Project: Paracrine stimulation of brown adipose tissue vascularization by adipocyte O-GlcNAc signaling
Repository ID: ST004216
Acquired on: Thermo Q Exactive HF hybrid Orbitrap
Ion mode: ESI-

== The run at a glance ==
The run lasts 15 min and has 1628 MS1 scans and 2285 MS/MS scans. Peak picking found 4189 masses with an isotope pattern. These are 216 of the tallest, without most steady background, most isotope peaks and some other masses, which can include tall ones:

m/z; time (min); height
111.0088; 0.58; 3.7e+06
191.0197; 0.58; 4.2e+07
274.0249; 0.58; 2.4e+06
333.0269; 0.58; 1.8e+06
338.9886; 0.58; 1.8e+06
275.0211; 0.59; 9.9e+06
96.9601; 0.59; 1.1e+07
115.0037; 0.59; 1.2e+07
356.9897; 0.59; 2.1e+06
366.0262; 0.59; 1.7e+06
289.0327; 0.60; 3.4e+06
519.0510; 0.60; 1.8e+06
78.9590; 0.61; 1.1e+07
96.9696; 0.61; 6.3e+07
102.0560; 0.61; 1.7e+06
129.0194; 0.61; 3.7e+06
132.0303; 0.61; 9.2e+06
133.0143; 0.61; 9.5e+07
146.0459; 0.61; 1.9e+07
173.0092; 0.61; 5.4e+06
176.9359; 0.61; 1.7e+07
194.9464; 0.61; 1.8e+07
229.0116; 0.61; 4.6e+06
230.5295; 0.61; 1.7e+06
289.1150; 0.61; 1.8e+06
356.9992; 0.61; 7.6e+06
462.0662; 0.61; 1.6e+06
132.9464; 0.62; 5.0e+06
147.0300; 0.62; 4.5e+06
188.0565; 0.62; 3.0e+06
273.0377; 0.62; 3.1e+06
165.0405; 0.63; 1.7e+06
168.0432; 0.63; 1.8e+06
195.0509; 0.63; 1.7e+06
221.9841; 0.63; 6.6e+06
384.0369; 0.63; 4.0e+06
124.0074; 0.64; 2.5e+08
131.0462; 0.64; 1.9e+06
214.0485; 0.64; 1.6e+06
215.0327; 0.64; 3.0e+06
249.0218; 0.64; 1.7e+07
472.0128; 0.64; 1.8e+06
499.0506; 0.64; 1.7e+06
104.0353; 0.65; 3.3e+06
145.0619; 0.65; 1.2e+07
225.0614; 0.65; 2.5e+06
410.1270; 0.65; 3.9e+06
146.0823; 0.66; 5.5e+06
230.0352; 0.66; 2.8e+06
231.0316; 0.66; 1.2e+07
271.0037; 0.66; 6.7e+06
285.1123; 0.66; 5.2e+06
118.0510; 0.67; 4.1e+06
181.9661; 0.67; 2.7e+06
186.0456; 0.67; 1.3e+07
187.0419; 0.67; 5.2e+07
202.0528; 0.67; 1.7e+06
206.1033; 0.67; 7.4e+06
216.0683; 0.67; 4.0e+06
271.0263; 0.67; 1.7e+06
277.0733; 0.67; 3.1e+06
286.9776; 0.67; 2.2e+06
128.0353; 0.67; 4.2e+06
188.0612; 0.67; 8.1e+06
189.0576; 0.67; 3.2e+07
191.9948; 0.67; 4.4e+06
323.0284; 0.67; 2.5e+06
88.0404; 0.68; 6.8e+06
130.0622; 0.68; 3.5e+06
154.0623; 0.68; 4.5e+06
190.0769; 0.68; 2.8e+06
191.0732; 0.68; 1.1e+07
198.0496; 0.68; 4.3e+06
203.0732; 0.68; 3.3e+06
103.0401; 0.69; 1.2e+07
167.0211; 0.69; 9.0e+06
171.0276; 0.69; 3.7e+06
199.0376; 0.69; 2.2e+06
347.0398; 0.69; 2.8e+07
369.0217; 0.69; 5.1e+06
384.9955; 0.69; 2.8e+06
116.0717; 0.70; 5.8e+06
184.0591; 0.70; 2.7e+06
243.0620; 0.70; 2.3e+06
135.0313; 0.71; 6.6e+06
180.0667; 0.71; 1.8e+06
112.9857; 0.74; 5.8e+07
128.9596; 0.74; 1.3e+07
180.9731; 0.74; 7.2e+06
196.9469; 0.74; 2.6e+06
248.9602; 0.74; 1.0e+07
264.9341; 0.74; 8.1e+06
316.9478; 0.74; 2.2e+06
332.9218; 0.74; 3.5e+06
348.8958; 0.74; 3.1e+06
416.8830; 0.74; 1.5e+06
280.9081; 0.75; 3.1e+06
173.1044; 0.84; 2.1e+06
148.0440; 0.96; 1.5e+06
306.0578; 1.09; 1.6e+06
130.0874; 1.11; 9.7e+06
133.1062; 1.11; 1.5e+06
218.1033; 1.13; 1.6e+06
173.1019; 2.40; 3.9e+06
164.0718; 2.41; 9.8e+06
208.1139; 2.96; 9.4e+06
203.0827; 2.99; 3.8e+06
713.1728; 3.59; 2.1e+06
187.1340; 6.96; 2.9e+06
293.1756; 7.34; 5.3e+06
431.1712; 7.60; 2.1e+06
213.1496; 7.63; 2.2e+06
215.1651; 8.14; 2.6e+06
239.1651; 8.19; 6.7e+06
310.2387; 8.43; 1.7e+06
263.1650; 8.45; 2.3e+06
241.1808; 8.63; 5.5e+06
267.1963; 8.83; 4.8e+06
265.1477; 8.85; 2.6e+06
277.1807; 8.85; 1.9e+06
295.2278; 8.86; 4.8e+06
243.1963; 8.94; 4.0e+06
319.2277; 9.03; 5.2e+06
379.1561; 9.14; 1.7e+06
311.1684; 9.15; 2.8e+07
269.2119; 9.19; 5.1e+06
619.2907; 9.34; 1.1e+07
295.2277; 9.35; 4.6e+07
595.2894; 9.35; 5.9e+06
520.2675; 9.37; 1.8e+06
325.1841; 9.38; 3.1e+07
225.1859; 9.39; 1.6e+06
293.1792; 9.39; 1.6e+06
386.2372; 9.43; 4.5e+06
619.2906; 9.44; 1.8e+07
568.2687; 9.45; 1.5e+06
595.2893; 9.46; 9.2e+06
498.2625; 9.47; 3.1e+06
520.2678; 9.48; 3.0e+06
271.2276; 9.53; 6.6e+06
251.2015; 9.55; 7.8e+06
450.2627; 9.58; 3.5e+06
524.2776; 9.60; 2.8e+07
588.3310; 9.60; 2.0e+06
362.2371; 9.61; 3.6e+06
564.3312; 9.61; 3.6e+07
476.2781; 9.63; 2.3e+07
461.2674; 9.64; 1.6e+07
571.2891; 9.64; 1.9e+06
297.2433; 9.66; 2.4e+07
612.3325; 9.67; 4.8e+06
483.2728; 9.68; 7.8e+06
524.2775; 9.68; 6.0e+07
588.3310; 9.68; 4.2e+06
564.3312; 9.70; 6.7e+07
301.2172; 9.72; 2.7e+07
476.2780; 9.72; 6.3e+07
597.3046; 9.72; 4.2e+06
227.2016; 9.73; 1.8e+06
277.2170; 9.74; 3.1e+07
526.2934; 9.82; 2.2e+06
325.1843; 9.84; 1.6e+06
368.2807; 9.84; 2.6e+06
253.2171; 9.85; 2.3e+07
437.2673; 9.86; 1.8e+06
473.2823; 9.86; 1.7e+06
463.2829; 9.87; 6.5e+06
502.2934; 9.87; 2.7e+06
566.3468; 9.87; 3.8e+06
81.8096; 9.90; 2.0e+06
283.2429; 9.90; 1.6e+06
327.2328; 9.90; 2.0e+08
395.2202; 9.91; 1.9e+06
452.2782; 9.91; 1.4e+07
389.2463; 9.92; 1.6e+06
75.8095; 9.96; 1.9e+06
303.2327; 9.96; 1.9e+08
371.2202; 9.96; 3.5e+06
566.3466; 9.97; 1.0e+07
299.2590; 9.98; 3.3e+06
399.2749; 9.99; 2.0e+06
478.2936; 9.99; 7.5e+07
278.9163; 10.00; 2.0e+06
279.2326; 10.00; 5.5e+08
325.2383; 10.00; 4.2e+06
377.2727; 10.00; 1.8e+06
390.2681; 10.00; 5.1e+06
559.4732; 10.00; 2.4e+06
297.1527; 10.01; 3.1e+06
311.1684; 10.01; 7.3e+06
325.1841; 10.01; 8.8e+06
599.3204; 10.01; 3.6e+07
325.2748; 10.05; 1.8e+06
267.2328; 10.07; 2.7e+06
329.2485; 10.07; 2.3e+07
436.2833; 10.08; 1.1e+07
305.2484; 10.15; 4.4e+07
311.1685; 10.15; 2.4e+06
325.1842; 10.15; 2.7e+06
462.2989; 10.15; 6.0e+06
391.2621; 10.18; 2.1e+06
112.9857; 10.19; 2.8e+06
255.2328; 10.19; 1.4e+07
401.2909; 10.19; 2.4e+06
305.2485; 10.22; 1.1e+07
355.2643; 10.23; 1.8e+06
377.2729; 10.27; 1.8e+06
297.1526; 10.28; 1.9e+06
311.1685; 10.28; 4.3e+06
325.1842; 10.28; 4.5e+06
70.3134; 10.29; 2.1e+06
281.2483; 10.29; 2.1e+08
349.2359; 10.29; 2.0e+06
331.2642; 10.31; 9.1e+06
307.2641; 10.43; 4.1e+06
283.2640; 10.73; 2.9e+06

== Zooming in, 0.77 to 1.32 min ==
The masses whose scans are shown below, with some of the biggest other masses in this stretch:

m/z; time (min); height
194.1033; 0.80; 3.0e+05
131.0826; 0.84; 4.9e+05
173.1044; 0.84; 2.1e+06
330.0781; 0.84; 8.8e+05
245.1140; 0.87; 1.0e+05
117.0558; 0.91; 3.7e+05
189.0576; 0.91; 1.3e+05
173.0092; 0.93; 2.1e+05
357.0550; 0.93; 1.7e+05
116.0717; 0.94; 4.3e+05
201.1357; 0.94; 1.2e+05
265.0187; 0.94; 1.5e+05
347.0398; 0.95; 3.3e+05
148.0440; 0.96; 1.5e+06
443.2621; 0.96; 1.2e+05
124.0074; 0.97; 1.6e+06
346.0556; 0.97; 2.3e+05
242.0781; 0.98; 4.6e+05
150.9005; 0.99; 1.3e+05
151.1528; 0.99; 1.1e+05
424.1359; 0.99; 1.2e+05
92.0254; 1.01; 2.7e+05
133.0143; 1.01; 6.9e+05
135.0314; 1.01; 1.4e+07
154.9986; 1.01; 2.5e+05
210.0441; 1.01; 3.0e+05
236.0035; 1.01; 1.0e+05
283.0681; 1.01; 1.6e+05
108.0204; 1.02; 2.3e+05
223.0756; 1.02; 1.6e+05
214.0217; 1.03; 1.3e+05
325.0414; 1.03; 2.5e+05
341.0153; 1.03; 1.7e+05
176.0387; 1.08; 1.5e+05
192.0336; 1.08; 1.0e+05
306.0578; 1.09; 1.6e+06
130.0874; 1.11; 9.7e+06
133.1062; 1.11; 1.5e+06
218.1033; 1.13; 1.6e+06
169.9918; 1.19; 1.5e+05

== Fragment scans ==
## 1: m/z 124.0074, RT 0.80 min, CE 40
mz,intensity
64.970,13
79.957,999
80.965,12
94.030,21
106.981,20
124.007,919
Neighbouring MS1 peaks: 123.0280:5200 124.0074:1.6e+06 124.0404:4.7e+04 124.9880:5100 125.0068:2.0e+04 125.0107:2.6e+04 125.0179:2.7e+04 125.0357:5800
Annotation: Best structure, with high confidence: Taurine, NCCS(=O)(=O)O (C2H7NO3S, [M-H]-). Confidence 0.97. Class: Organic sulfonic acids and derivatives.
Chance of each structure for C2H7NO3S [M-H]-: Taurine, NCCS(=O)(=O)O, p=97%; none of these, p=3%

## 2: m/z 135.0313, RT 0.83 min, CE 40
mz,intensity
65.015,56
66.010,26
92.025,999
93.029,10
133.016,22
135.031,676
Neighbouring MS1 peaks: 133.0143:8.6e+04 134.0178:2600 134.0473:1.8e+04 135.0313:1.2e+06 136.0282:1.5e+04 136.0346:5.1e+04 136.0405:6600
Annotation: Composition C5H3N4O-; not identified further. Confidence 1.00. Class: Imidazopyrimidines.
Assigned peaks: 65.015 C3HN2- (loss of C2H2N2O); 92.025 C4H2N3- (loss of HNCO); 135.031 precursor

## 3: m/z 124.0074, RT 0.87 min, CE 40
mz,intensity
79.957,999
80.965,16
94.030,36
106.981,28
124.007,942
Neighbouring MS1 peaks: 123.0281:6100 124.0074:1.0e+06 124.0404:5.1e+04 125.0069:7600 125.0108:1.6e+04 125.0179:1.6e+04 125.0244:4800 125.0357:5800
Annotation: Best structure, with high confidence: Taurine, NCCS(=O)(=O)O (C2H7NO3S, [M-H]-). Confidence 0.95.
Chance of each structure for C2H7NO3S [M-H]-: Taurine, NCCS(=O)(=O)O, p=95%; none of these, p=5%

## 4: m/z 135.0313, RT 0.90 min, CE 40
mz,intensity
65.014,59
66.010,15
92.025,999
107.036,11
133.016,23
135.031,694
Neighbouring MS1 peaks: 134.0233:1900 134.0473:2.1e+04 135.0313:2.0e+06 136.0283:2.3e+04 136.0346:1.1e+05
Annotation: Composition C5H3N4O-; not identified further. Confidence 1.00. Class: Imidazopyrimidines.
Assigned peaks: 65.014 C3HN2- (loss of C2H2N2O); 92.025 C4H2N3- (loss of HNCO); 135.031 precursor

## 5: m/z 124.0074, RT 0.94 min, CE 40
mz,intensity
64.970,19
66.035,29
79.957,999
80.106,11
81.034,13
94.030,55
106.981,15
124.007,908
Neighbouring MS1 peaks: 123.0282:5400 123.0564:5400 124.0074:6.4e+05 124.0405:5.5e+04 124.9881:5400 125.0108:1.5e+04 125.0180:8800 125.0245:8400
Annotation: Best structure, with high confidence: Taurine, NCCS(=O)(=O)O (C2H7NO3S, [M-H]-). Confidence 0.95. Class: Organic sulfonic acids and derivatives.
Chance of each structure for C2H7NO3S [M-H]-: Taurine, NCCS(=O)(=O)O, p=95%; none of these, p=5%

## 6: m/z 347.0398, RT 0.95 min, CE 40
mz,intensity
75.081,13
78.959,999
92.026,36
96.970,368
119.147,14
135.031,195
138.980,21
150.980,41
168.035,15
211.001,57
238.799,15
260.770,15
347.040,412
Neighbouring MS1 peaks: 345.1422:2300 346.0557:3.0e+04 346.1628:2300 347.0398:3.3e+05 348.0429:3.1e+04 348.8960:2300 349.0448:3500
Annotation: C10H13N4O8P, seen as [M-H]-. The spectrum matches Inosine-5'-monophosphate, O=c1nc[nH]c2c1ncn2C1OC(COP(=O)(O)O)C(O)C1O (MSI level 2). (Nucleosides, nucleotides, and analogues > Purine nucleotides).
Assigned peaks: 78.959 O3P- metaphosphate; 92.026 C4H2N3-; 96.970 H2O4P- dihydrogen phosphate; 135.031 C5H3N4O- from *n1cnc2c(=O)nc[nH]c21; 150.980 C3H4O5P-; 211.001 C5H8O7P- from *C1OC(COP(=O)(O)O)C(O)C1O; 347.040 precursor

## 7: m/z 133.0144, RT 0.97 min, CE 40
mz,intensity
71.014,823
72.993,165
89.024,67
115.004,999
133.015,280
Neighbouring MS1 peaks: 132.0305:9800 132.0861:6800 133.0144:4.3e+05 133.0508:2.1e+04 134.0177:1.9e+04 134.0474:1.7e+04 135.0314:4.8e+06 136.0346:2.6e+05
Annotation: Composition C4H5O5-; not identified further. Confidence 1.00. Class: Hydroxy acids and derivatives.
Assigned peaks: 71.014 C3H3O2- (loss of CH2O3); 72.993 C2HO3- (loss of C2H4O2); 89.024 C3H5O3- (loss of CO2); 115.004 C4H3O4- (loss of H2O); 133.015 precursor

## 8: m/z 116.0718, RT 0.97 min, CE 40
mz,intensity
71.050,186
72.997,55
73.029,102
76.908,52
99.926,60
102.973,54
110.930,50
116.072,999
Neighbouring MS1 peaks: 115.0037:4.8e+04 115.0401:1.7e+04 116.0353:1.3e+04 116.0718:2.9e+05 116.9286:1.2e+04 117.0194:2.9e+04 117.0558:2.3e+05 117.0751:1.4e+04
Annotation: Composition C5H10NO2-; not identified further. Confidence 0.96.
Assigned peaks: 71.050 C4H7O- (loss of CH3NO); 73.029 C3H5O2- (loss of C2H5N); 116.072 precursor

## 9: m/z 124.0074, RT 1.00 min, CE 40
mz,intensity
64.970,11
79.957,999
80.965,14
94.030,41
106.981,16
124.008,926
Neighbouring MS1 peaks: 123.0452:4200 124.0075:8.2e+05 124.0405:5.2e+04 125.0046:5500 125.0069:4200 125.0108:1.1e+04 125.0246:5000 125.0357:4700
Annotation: Best structure, with high confidence: Taurine, NCCS(=O)(=O)O (C2H7NO3S, [M-H]-). Confidence 0.97.
Chance of each structure for C2H7NO3S [M-H]-: Taurine, NCCS(=O)(=O)O, p=97%; none of these, p=3%

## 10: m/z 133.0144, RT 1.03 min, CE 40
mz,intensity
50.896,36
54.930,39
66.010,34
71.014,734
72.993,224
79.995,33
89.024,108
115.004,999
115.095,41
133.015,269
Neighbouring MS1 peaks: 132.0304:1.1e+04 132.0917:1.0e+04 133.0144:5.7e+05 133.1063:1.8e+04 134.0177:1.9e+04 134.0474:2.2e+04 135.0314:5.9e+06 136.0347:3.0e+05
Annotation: Composition C4H5O5-; not identified further. Confidence 1.00. Class: Hydroxy acids and derivatives.
Assigned peaks: 71.014 C3H3O2- (loss of CH2O3); 72.993 C2HO3- (loss of C2H4O2); 89.024 C3H5O3- (loss of CO2); 115.004 C4H3O4- (loss of H2O); 133.015 precursor

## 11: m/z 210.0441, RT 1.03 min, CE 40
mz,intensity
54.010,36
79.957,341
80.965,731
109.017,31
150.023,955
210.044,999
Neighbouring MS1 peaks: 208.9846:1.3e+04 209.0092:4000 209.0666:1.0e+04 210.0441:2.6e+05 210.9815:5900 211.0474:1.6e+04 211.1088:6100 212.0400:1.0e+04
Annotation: Composition C6H12NO5S-; not identified further. Confidence 1.00. Class: Carboxylic acids and derivatives.
Assigned peaks: 80.965 HO3S-; 150.023 C4H8NO3S- (loss of C2H4O2); 210.044 precursor

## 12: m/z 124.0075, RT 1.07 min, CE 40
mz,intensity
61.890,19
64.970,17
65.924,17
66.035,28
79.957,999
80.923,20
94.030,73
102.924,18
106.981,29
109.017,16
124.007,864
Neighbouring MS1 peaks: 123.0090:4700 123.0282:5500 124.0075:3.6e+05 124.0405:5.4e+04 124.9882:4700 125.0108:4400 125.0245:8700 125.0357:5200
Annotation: Best structure, with high confidence: Taurine, NCCS(=O)(=O)O (C2H7NO3S, [M-H]-). Confidence 0.96. Class: Organic sulfonic acids and derivatives.
Chance of each structure for C2H7NO3S [M-H]-: Taurine, NCCS(=O)(=O)O, p=96%; none of these, p=4%

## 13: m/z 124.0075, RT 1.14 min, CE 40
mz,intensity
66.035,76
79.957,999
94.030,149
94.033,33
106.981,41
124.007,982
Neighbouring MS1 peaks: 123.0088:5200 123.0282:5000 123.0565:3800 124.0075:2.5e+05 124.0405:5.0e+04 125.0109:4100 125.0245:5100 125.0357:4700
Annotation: Best structure, with high confidence: Taurine, NCCS(=O)(=O)O (C2H7NO3S, [M-H]-). Confidence 0.95.
Assigned peaks: 106.981 C2H3O3S- (loss of NH3); 124.007 precursor
Chance of each structure for C2H7NO3S [M-H]-: Taurine, NCCS(=O)(=O)O, p=95%; none of these, p=5%

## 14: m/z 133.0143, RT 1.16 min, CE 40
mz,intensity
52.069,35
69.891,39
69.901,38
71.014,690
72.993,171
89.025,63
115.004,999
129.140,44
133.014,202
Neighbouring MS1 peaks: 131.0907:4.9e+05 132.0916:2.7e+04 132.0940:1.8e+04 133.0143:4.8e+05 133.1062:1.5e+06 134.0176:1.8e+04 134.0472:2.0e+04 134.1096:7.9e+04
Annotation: Composition C4H5O5-; not identified further. Confidence 1.00.
Assigned peaks: 71.014 C3H3O2- (loss of CH2O3); 72.993 C2HO3- (loss of C2H4O2); 89.025 C3H5O3- (loss of CO2); 115.004 C4H3O4- (loss of H2O); 133.014 precursor

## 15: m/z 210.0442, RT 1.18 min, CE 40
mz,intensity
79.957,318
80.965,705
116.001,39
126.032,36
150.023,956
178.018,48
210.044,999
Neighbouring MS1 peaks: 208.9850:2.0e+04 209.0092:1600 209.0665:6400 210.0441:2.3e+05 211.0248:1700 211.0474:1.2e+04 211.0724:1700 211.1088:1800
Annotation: Composition C6H12NO5S-; not identified further. Confidence 1.00. Class: Carboxylic acids and derivatives.
Assigned peaks: 80.965 HO3S-; 150.023 C4H8NO3S- (loss of C2H4O2); 178.018 C5H8NO4S- (loss of CH4O); 210.044 precursor

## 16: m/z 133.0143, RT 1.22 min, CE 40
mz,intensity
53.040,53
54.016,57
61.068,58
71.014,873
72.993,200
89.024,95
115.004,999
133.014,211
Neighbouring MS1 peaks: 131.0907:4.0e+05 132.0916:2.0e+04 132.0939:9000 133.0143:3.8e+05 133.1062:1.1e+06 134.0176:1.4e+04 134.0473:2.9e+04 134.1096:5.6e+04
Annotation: Composition C4H5O5-; not identified further. Confidence 1.00. Class: Hydroxy acids and derivatives.
Assigned peaks: 71.014 C3H3O2- (loss of CH2O3); 72.993 C2HO3- (loss of C2H4O2); 89.024 C3H5O3- (loss of CO2); 115.004 C4H3O4- (loss of H2O); 133.014 precursor

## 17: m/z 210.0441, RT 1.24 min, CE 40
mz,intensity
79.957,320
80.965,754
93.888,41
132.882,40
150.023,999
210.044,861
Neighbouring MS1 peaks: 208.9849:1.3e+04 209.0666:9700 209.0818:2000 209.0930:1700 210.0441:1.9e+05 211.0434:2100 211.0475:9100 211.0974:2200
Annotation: Composition C6H12NO5S-; not identified further. Confidence 1.00. Class: Carboxylic acids and derivatives.
Assigned peaks: 80.965 HO3S-; 150.023 C4H8NO3S- (loss of C2H4O2); 210.044 precursor

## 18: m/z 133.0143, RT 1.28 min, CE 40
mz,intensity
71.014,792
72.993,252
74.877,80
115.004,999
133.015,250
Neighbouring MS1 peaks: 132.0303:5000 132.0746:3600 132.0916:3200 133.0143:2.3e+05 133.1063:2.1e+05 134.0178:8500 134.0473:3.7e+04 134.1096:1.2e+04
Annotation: Composition C4H5O5-; not identified further. Confidence 1.00. Class: Hydroxy acids and derivatives.
Assigned peaks: 71.014 C3H3O2- (loss of CH2O3); 72.993 C2HO3- (loss of C2H4O2); 115.004 C4H3O4- (loss of H2O); 133.015 precursor

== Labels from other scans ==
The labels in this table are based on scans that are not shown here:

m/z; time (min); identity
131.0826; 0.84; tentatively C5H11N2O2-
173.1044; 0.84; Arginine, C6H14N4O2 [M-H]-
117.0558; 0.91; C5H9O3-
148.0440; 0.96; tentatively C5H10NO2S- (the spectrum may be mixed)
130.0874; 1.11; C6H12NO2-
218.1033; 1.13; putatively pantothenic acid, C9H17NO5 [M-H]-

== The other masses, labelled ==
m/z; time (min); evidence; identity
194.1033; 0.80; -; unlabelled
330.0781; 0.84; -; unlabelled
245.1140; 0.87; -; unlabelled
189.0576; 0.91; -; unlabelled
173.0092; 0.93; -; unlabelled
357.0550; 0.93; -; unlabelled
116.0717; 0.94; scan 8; C5H10NO2-
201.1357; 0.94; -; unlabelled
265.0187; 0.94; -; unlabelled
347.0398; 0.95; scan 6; putatively Inosine-5'-monophosphate, C10H13N4O8P [M-H]-
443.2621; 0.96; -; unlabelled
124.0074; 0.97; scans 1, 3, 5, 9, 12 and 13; Taurine, C2H7NO3S [M-H]-
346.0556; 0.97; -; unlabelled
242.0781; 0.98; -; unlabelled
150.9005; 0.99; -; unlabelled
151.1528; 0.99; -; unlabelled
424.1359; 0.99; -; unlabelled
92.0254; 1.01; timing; probably an in-source fragment of the molecule that gives 135.0314 (C5H3N4O-)
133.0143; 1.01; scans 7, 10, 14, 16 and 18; C4H5O5-
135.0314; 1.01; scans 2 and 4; C5H3N4O-
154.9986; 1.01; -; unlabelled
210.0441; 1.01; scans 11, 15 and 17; C6H12NO5S-
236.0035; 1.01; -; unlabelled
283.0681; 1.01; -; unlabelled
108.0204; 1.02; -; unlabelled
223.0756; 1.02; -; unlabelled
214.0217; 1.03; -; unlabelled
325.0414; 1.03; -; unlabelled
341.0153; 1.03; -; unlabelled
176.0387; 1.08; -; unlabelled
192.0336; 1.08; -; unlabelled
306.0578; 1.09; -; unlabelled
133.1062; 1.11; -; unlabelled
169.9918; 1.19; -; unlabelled